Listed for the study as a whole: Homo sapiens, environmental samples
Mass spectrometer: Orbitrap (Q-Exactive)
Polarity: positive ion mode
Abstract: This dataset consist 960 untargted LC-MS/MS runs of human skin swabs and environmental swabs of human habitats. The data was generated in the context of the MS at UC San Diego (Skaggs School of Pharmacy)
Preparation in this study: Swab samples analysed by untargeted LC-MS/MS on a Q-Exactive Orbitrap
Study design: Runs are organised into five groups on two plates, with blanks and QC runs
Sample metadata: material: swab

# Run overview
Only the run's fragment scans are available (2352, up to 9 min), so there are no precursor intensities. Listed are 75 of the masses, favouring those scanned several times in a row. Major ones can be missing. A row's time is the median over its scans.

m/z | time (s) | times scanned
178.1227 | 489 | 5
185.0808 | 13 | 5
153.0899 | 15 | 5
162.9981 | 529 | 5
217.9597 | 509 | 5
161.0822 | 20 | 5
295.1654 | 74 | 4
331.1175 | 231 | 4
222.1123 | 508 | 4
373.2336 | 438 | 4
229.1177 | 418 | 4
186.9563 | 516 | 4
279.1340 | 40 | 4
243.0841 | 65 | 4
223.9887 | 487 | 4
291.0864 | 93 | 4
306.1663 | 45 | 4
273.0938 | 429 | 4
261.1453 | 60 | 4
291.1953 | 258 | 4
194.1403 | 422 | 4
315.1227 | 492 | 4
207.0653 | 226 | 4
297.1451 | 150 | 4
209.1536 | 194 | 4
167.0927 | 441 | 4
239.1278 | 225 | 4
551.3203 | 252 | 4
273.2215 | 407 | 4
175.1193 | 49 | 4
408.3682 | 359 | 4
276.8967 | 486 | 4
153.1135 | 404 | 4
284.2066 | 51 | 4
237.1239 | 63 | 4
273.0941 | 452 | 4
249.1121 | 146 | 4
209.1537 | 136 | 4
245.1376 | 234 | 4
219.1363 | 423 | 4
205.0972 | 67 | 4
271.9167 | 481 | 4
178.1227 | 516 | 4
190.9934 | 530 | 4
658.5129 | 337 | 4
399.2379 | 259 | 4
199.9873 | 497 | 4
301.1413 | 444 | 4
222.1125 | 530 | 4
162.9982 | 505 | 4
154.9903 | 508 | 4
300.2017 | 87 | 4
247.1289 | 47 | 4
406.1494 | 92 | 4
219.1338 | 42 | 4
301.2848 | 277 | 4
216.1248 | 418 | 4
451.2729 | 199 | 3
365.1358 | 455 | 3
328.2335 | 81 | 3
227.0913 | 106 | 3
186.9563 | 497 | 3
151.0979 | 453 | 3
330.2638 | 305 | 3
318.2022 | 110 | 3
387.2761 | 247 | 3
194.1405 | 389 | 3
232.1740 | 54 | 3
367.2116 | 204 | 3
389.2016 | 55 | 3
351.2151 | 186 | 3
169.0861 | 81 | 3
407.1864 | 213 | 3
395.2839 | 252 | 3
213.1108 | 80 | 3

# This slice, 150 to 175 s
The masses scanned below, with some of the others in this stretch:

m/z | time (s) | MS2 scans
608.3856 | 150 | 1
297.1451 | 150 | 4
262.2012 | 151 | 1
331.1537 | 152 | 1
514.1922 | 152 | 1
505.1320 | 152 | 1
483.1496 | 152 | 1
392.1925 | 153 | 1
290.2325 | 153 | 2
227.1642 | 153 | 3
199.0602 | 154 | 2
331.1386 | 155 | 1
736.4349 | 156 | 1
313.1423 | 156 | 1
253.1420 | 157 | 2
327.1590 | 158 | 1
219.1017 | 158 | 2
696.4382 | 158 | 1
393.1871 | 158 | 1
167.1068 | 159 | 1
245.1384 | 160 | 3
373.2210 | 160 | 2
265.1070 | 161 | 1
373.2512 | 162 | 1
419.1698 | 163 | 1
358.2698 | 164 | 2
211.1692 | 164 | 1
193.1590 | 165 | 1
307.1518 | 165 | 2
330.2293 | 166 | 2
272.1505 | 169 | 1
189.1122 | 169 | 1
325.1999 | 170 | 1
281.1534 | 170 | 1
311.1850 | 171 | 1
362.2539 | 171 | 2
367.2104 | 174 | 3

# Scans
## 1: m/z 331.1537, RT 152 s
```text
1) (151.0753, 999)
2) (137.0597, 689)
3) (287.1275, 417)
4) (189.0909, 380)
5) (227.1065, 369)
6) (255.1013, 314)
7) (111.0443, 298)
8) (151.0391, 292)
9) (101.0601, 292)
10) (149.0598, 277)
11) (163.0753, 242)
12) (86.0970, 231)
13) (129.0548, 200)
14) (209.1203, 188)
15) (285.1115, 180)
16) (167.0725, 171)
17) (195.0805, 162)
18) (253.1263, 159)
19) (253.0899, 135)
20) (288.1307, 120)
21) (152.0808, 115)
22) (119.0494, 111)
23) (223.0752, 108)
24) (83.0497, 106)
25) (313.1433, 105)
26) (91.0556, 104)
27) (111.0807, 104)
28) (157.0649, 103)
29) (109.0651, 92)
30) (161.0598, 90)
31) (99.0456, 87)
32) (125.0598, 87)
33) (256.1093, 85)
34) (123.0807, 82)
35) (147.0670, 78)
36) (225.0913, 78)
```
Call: Losses from the precursor: H2O to 313.1433, C2H6O to 285.1115. By mass alone: 129.0548 C6H9O3+, 125.0598 C7H9O2+, 123.0807 C8H11O+, 111.0807 C7H11O+, 111.0443 C6H7O2+, 109.0651 C7H9O+, 101.0601 C5H9O2+, 86.0970 C5H12N+, 83.0497 C5H7O+.

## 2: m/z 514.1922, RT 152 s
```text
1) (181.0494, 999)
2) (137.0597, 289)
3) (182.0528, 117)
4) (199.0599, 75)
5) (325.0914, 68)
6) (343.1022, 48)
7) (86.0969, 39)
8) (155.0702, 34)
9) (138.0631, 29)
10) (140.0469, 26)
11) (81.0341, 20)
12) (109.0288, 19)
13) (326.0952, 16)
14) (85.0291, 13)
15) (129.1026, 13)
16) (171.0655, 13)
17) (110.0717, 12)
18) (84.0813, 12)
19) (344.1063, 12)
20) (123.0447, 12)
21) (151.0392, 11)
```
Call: [M+NH4]+ of C23H28O12; a weak lead is COc1cc(CO)ccc1OC1OC(COC(=O)c2cc(OC)c(O)c(OC)c2)C(O)C(O)C1O or something close to it.
Annotated peaks: 137.0597 = C8H9O2+; 181.0494 = C9H9O4+; 199.0599 = C9H11O5+; 325.0914 = C15H17O8+ (C8H15NO4 lost); 343.1022 = C15H19O9+ (C8H13NO3 lost)

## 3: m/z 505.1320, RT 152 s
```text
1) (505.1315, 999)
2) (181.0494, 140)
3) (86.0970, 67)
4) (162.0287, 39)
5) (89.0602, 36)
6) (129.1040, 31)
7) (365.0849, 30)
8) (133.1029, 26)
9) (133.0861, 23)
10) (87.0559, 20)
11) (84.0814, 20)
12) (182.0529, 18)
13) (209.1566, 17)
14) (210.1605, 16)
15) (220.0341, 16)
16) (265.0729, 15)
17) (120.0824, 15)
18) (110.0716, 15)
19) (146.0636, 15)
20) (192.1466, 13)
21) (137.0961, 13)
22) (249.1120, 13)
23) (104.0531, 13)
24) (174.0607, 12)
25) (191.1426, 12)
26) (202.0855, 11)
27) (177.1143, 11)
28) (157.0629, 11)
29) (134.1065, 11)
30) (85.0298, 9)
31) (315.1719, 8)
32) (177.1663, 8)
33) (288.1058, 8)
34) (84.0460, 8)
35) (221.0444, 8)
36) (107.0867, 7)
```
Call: By mass alone: 133.0861 C6H13O3+, 89.0602 C4H9O2+, 87.0559 C3H7N2O+, 86.0970 C5H12N+, 84.0814 C5H10N+.

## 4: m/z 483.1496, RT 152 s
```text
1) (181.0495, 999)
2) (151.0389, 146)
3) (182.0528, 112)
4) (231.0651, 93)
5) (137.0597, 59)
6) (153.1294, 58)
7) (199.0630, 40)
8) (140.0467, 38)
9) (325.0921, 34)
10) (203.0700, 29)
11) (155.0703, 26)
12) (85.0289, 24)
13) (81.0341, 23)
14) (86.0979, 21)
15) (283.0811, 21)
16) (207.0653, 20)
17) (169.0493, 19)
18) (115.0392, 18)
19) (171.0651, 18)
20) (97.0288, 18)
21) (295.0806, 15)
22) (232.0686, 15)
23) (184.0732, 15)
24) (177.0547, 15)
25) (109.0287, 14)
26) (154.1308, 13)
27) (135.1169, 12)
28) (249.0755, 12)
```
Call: C22H27O12+; most likely C22H26O12 as [M+H]+. No structure assigned.
Possible structures for C22H26O12 [M+H]+ (probability): COc1cc(OC2OC(COC(=O)c3cc(OC)c(O)c(OC)c3)C(O)C(O)C2O)ccc1O (0.13); 4-Hydroxy-2-methoxyphenol 1-O-(6-O-syringoyl)glucoside, COc1cc(O)ccc1OC1OC(COC(=O)c2cc(OC)c(O)c(OC)c2)C(O)C(O)C1O (0.07); none of these (0.80)
Annotated peaks: 137.0597 = C8H9O2+; 151.0389 = C8H7O3+; 181.0495 = C9H9O4+; 231.0651 = C13H11O4+

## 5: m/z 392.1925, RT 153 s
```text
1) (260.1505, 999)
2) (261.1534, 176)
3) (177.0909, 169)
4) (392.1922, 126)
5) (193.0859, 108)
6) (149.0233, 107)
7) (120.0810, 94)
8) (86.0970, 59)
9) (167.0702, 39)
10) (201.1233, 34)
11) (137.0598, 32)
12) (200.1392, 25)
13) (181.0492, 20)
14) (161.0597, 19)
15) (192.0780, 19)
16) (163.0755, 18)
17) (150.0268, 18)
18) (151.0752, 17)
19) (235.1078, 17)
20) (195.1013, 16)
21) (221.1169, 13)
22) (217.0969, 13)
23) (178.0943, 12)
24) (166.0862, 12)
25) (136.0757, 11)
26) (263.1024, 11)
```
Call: Reads as magnesium adduct ion (MgC16H33N2O5Cl+).

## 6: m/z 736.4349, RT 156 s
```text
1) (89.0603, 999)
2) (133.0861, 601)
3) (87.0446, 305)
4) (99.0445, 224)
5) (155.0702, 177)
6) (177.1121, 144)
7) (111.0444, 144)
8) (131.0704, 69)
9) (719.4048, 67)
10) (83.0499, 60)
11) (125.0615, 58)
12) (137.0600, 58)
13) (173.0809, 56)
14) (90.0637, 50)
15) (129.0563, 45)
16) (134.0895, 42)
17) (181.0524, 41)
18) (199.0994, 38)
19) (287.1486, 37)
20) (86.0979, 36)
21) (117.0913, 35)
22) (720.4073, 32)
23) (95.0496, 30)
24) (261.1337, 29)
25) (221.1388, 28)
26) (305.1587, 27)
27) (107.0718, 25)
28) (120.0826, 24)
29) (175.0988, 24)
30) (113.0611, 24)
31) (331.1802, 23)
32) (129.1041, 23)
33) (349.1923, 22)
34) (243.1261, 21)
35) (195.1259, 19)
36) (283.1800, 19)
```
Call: C32H66NO17+; most likely C32H62O17 as [M+NH4]+. No structure assigned.
Possible structures for C32H62O17 [M+NH4]+ (probability): OCCOCCOCCOCCOCCOCCOCCOC1COC2C(OCCOCCOCCOCCOCCOCCO)COC12 (in silico) (0.12); none of these (0.88)
Annotated peaks: 83.0499 = C5H7O+; 87.0446 = C4H7O2+; 89.0603 = C4H9O2+; 99.0445 = C5H7O2+; 111.0444 = C6H7O2+; 131.0704 = C6H11O3+; 133.0861 = C6H13O3+; 137.0600 = C8H9O2+; 155.0702 = C8H11O3+; 173.0809 = C8H13O4+; 177.1121 = C8H17O4+; 719.4048 = C32H63O17+ (NH3 lost)

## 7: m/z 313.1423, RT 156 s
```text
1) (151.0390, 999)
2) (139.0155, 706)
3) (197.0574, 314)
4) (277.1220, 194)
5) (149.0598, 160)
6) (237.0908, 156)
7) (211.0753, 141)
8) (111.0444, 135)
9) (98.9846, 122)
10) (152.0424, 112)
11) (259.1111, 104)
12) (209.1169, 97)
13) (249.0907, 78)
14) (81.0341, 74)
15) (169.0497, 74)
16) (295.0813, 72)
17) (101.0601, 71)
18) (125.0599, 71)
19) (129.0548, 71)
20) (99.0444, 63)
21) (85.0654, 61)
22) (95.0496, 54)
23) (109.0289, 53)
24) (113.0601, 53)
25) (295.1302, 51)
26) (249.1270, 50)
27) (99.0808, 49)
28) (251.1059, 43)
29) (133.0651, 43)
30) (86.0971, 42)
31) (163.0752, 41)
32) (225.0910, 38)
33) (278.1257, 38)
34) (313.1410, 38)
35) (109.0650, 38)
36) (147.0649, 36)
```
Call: C19H21O4+; most likely C19H20O4 as [M+H]+. No structure assigned. A better scan would help confirm this.
Annotated peaks: 81.0341 = C5H5O+; 85.0654 = C5H9O+; 95.0496 = C6H7O+; 99.0444 = C5H7O2+; 99.0808 = C6H11O+; 101.0601 = C5H9O2+; 109.0289 = C6H5O2+; 111.0444 = C6H7O2+; 113.0601 = C6H9O2+; 125.0599 = C7H9O2+ (C12H12O2 lost); 129.0548 = C6H9O3+ (C13H12O lost); 133.0651 = C9H9O+ (C10H12O3 lost); 149.0598 = C9H9O2+ (C10H12O2 lost); 151.0390 = C8H7O3+ (C11H14O lost); 163.0752 = C10H11O2+ (C9H10O2 lost); 169.0497 = C8H9O4+ (C11H12 lost); 209.1169 = C12H17O3+ (C7H4O lost); 211.0753 = C14H11O2+ (C5H10O2 lost); 237.0908 = C16H13O2+ (C3H8O2 lost); 249.0907 = C17H13O2+; 249.1270 = C18H17O+ (CH2O2 + H2O lost); 251.1059 = C17H15O2+ (C2H6O2 lost); 259.1111 = C19H15O+ (3 H2O lost); 277.1220 = C19H17O2+ (2 H2O lost); 313.1410 = C19H21O4+ (precursor)

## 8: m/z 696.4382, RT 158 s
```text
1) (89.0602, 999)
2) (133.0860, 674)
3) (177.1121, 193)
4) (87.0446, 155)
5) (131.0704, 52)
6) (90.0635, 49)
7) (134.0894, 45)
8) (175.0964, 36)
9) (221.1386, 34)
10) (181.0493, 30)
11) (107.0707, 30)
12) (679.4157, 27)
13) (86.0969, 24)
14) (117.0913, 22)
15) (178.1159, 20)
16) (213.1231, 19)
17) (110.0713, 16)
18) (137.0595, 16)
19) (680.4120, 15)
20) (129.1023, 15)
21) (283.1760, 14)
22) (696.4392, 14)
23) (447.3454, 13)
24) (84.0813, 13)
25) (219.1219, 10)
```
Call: Likely HO-PEG15-OH, OCCOCCOCCOCCOCCOCCOCCOCCOCCOCCOCCOCCOCCOCCOCCO (C30H62O16, [M+NH4]+).
Possible structures for C30H62O16 [M+NH4]+ (probability): HO-PEG15-OH, OCCOCCOCCOCCOCCOCCOCCOCCOCCOCCOCCOCCOCCOCCOCCO (0.88); none of these (0.12)
Annotated peaks: 87.0446 = C4H7O2+; 89.0602 = C4H9O2+ (piece *CCOCCO); 131.0704 = C6H11O3+; 133.0860 = C6H13O3+ (piece *CCOCCOCCO); 177.1121 = C8H17O4+ (piece *CCOCCOCCOCCO); 696.4392 = C30H66NO16+ (precursor)

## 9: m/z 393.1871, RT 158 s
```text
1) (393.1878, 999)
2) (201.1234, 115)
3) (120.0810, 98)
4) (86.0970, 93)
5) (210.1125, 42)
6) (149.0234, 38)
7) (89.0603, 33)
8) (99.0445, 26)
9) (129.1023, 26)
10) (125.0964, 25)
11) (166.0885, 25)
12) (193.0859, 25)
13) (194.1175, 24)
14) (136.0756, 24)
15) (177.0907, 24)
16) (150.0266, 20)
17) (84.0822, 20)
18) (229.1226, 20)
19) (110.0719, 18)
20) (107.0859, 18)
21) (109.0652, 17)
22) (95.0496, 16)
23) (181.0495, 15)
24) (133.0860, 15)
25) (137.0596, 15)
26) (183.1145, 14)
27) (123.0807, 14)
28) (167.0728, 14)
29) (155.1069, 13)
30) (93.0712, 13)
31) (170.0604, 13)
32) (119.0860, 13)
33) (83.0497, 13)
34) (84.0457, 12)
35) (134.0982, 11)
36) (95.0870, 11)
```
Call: By mass alone: 155.1069 C9H15O2+, 133.0860 C6H13O3+, 129.1023 C6H13N2O+, 125.0964 C8H13O+, 123.0807 C8H11O+, 120.0810 C8H10N+, 119.0860 C9H11+, 109.0652 C7H9O+, 107.0859 C8H11+, 99.0445 C5H7O2+, 95.0496 C6H7O+, 89.0603 C4H9O2+, 86.0970 C5H12N+, 83.0497 C5H7O+. Ranked ion formulas (unconfirmed): C16H29N2O9+, score 0.43.

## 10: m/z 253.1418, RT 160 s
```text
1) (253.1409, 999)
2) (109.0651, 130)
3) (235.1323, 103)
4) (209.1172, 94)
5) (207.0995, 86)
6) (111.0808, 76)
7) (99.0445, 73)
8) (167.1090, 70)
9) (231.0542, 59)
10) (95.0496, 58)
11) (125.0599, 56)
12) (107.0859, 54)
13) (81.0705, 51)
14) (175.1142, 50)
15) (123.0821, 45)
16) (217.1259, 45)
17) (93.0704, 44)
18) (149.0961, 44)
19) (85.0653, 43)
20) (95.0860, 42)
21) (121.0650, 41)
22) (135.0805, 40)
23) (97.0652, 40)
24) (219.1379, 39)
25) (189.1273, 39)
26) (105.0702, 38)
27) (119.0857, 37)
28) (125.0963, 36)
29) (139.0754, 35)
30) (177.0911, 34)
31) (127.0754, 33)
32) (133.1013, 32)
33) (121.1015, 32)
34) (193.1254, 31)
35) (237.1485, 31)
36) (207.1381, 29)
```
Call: Losses from the precursor: H2O to 235.1323, C2H6O to 207.0995. By mass alone: 135.0805 C9H11O+, 133.1013 C10H13+, 125.0963 C8H13O+, 125.0599 C7H9O2+, 121.0650 C8H9O+, 119.0857 C9H11+, 111.0808 C7H11O+, 105.0702 C8H9+, 99.0445 C5H7O2+, 97.0652 C6H9O+, 95.0860 C7H11+, 85.0653 C5H9O+, 81.0705 C6H9+.

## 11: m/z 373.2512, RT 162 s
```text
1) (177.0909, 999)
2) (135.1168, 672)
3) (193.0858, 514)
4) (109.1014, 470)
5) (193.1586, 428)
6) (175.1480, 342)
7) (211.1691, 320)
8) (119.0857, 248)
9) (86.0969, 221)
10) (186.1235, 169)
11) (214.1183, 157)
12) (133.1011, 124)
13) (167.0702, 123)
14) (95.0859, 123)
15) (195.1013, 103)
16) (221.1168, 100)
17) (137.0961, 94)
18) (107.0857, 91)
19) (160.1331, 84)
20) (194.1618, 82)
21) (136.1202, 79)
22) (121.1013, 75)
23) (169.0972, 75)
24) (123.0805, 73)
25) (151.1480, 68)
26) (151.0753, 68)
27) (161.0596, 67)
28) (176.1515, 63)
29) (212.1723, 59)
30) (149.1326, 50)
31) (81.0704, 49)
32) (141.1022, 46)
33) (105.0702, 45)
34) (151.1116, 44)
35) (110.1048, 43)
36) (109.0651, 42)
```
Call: By mass alone: 151.1480 C11H19+, 149.1326 C11H17+, 135.1168 C10H15+, 133.1011 C10H13+, 123.0805 C8H11O+, 121.1013 C9H13+, 119.0857 C9H11+, 109.1014 C8H13+, 107.0857 C8H11+, 95.0859 C7H11+, 86.0969 C5H12N+. Ranked ion formulas (unconfirmed): C19H37N2O3S+, score 0.26.

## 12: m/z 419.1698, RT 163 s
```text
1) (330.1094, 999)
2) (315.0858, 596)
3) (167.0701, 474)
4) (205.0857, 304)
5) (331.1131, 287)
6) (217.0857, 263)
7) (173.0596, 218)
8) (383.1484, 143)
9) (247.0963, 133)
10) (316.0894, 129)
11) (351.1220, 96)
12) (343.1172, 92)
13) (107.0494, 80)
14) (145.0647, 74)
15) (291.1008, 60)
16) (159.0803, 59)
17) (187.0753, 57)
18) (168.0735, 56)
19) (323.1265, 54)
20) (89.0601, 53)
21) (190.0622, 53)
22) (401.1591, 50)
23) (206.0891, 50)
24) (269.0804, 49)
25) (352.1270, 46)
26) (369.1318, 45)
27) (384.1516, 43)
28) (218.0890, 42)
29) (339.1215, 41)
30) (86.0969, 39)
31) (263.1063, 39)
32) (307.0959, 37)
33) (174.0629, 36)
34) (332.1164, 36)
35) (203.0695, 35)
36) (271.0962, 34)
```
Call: Likely syringaresinol, COc1cc(C2OCC3C(c4cc(OC)c(O)c(OC)c4)OCC23)cc(OC)c1O or a close isomer (C22H26O8, [M+H]+).
Possible structures for C22H26O8 [M+H]+ (probability): syringaresinol, COc1cc(C2OCC3C(c4cc(OC)c(O)c(OC)c4)OCC23)cc(OC)c1O (0.44); none of these (0.56)
Annotated peaks: 89.0601 = C4H9O2+; 107.0494 = C7H7O+; 145.0647 = C10H9O+; 159.0803 = C11H11O+; 167.0701 = C9H11O3+; 173.0596 = C11H9O2+; 187.0753 = C12H11O2+; 205.0857 = C12H13O3+; 217.0857 = C13H13O3+; 247.0963 = C14H15O4+ (C8H12O4 lost); 269.0804 = C16H13O4+ (C6H14O4 lost); 291.1008 = C19H15O3+; 315.0858 = C17H15O6+ (C5H12O2 lost); 323.1265 = C20H19O4+; 330.1094 = C18H18O6+•; 339.1215 = C20H19O5+; 343.1172 = C19H19O6+ (C3H8O2 lost); 351.1220 = C21H19O5+; 369.1318 = C21H21O6+; 383.1484 = C22H23O6+ (2 H2O lost); 401.1591 = C22H25O7+ (H2O lost)

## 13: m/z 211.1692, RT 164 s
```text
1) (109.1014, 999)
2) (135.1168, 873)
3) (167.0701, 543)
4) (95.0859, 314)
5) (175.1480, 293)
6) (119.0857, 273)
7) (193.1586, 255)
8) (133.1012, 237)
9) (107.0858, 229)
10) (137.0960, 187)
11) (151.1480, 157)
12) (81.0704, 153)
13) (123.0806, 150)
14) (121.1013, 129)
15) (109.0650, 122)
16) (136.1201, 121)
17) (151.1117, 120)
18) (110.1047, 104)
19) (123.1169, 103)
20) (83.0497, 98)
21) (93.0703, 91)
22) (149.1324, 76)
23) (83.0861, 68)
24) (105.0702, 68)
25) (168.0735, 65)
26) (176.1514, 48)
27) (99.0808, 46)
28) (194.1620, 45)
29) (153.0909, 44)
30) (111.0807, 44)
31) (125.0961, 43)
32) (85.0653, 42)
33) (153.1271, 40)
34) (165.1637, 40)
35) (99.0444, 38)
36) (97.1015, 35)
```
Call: C13H23O2+; most likely C13H22O2 as [M+H]+. No structure assigned.
Annotated peaks: 81.0704 = C6H9+ (C7H14O2 lost); 83.0497 = C5H7O+ (C8H16O lost); 83.0861 = C6H11+ (C7H12O2 lost); 85.0653 = C5H9O+ (C8H14O lost); 93.0703 = C7H9+ (C6H14O2 lost); 95.0859 = C7H11+ (C6H12O2 lost); 99.0808 = C6H11O+ (C7H12O lost); 105.0702 = C8H9+; 107.0858 = C8H11+ (C5H12O2 lost); 109.0650 = C7H9O+ (C6H14O lost); 109.1014 = C8H13+ (C5H10O2 lost); 111.0807 = C7H11O+ (C6H12O lost); 121.1013 = C9H13+ (C4H10O2 lost); 123.0806 = C8H11O+ (C5H12O lost); 123.1169 = C9H15+ (C4H8O2 lost); 125.0961 = C8H13O+ (C5H10O lost); 133.1012 = C10H13+; 135.1168 = C10H15+ (C3H8O2 lost); 137.0960 = C9H13O+ (C4H10O lost); 149.1324 = C11H17+ (C2H6O2 lost); 151.1117 = C10H15O+ (C3H8O lost); 151.1480 = C11H19+ (C2H4O2 lost); 153.0909 = C9H13O2+ (C4H10 lost); 175.1480 = C13H19+ (2 H2O lost); 193.1586 = C13H21O+ (H2O lost)

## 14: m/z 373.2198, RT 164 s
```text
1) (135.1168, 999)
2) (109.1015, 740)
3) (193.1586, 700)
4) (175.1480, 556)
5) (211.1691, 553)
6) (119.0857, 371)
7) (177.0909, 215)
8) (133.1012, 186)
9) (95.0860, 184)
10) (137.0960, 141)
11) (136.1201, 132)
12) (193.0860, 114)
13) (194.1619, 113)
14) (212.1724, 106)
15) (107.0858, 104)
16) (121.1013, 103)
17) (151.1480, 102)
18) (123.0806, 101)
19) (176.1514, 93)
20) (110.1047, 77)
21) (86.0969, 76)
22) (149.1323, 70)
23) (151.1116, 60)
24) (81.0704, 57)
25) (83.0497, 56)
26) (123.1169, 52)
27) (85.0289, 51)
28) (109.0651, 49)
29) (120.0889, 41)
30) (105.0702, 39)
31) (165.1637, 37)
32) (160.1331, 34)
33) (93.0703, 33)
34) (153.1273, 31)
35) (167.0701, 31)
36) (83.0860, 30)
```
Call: C19H33O7+; most likely C19H32O7 as [M+H]+. No structure assigned.
Possible structures for C19H32O7 [M+H]+ (probability): CC1=CC(=O)CC(C)(C)C1CCC(C)OC1OC(CO)C(O)C(O)C1O (0.12); none of these (0.88)
Annotated peaks: 81.0704 = C6H9+; 83.0497 = C5H7O+; 85.0289 = C4H5O2+; 95.0860 = C7H11+; 107.0858 = C8H11+; 109.0651 = C7H9O+; 109.1015 = C8H13+; 119.0857 = C9H11+; 121.1013 = C9H13+; 123.0806 = C8H11O+; 123.1169 = C9H15+; 133.1012 = C10H13+; 135.1168 = C10H15+; 137.0960 = C9H13O+; 149.1323 = C11H17+; 151.1116 = C10H15O+; 151.1480 = C11H19+; 175.1480 = C13H19+ (C6H14O7 lost); 177.0909 = C11H13O2+; 193.0860 = C11H13O3+; 193.1586 = C13H21O+ (C6H12O6 lost); 211.1691 = C13H23O2+ (C6H10O5 lost)

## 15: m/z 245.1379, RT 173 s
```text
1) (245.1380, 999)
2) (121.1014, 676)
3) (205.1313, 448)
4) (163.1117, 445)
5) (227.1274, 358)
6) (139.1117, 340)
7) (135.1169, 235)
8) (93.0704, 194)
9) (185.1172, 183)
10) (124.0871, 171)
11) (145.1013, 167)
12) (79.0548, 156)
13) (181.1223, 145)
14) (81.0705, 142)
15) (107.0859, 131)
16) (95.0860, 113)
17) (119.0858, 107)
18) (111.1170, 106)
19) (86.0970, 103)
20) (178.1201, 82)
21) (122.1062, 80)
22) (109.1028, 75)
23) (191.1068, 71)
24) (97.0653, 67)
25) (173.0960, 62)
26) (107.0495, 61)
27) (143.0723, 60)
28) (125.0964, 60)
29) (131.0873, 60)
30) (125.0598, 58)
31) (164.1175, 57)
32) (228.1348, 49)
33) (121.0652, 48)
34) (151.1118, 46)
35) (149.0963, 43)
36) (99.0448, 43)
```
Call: Losses from the precursor: H2O to 227.1274, 3 H2O to 191.1068, C2H4O2 to 185.1172, CH2O2 + H2O to 181.1223. By mass alone: 145.1013 C11H13+, 135.1169 C10H15+, 125.0964 C8H13O+, 125.0598 C7H9O2+, 121.1014 C9H13+, 119.0858 C9H11+, 111.1170 C8H15+, 107.0859 C8H11+, 99.0448 C5H7O2+, 97.0653 C6H9O+, 95.0860 C7H11+, 93.0704 C7H9+, 86.0970 C5H12N+, 81.0705 C6H9+, 79.0548 C6H7+.

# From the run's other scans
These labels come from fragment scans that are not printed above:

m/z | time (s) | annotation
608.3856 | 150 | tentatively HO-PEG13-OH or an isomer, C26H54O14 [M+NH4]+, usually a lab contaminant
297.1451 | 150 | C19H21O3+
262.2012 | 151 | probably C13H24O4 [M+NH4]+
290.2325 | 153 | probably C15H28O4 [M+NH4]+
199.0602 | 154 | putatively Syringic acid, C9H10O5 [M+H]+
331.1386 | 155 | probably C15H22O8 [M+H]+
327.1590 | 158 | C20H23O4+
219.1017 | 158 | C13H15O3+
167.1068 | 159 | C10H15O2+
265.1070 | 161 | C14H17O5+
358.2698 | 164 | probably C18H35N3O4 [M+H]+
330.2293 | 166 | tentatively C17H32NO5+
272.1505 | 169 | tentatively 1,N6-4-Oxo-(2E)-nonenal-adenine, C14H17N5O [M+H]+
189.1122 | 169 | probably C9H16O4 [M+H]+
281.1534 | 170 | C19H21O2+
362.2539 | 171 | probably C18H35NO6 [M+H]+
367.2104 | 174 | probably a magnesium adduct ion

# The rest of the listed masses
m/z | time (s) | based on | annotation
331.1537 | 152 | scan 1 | unlabelled
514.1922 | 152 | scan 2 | tentatively COc1cc(CO)ccc1OC1OC(COC(=O)c2cc(OC)c(O)c(OC)c2)C(O)C(O)C1O or an isomer, C23H28O12 [M+NH4]+
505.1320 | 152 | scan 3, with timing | probably [M+Na]+ of the molecule that gives 483.1496 (C22H26O12)
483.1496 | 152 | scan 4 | probably C22H26O12 [M+H]+
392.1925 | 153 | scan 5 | probably a magnesium adduct ion
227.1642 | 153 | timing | probably [M+H-H2O]+ of the molecule that gives 262.2012 (C13H24O4)
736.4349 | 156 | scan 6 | probably C32H62O17 [M+NH4]+, in a PEG-type series, so probably a contaminant
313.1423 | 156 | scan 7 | probably C19H20O4 [M+H]+
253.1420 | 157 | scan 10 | unlabelled
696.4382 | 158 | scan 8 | likely HO-PEG15-OH, C30H62O16 [M+NH4]+, usually a lab contaminant
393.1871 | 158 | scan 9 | unlabelled
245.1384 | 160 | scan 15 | unlabelled
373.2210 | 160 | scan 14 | probably C19H32O7 [M+H]+
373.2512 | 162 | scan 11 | unlabelled
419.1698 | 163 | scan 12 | likely syringaresinol or an isomer, C22H26O8 [M+H]+
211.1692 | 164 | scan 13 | probably C13H22O2 [M+H]+
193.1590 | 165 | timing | probably [M+H-H2O]+ of the molecule that gives 211.1692 (C13H22O2)
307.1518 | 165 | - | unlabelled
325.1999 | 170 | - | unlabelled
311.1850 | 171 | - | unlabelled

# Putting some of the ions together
- At 151 s, 2 masses probably come from one molecule, C13H24O4: 262.2012 [M+NH4]+ and 227.1642 [M+H-H2O]+.
- At 152 s, 2 masses probably come from one molecule, C22H26O12: 483.1496 [M+H]+ and 505.1320 [M+Na]+.
- At 164 s, 2 masses probably come from one molecule, C13H22O2: 211.1692 [M+H]+ and 193.1590 [M+H-H2O]+.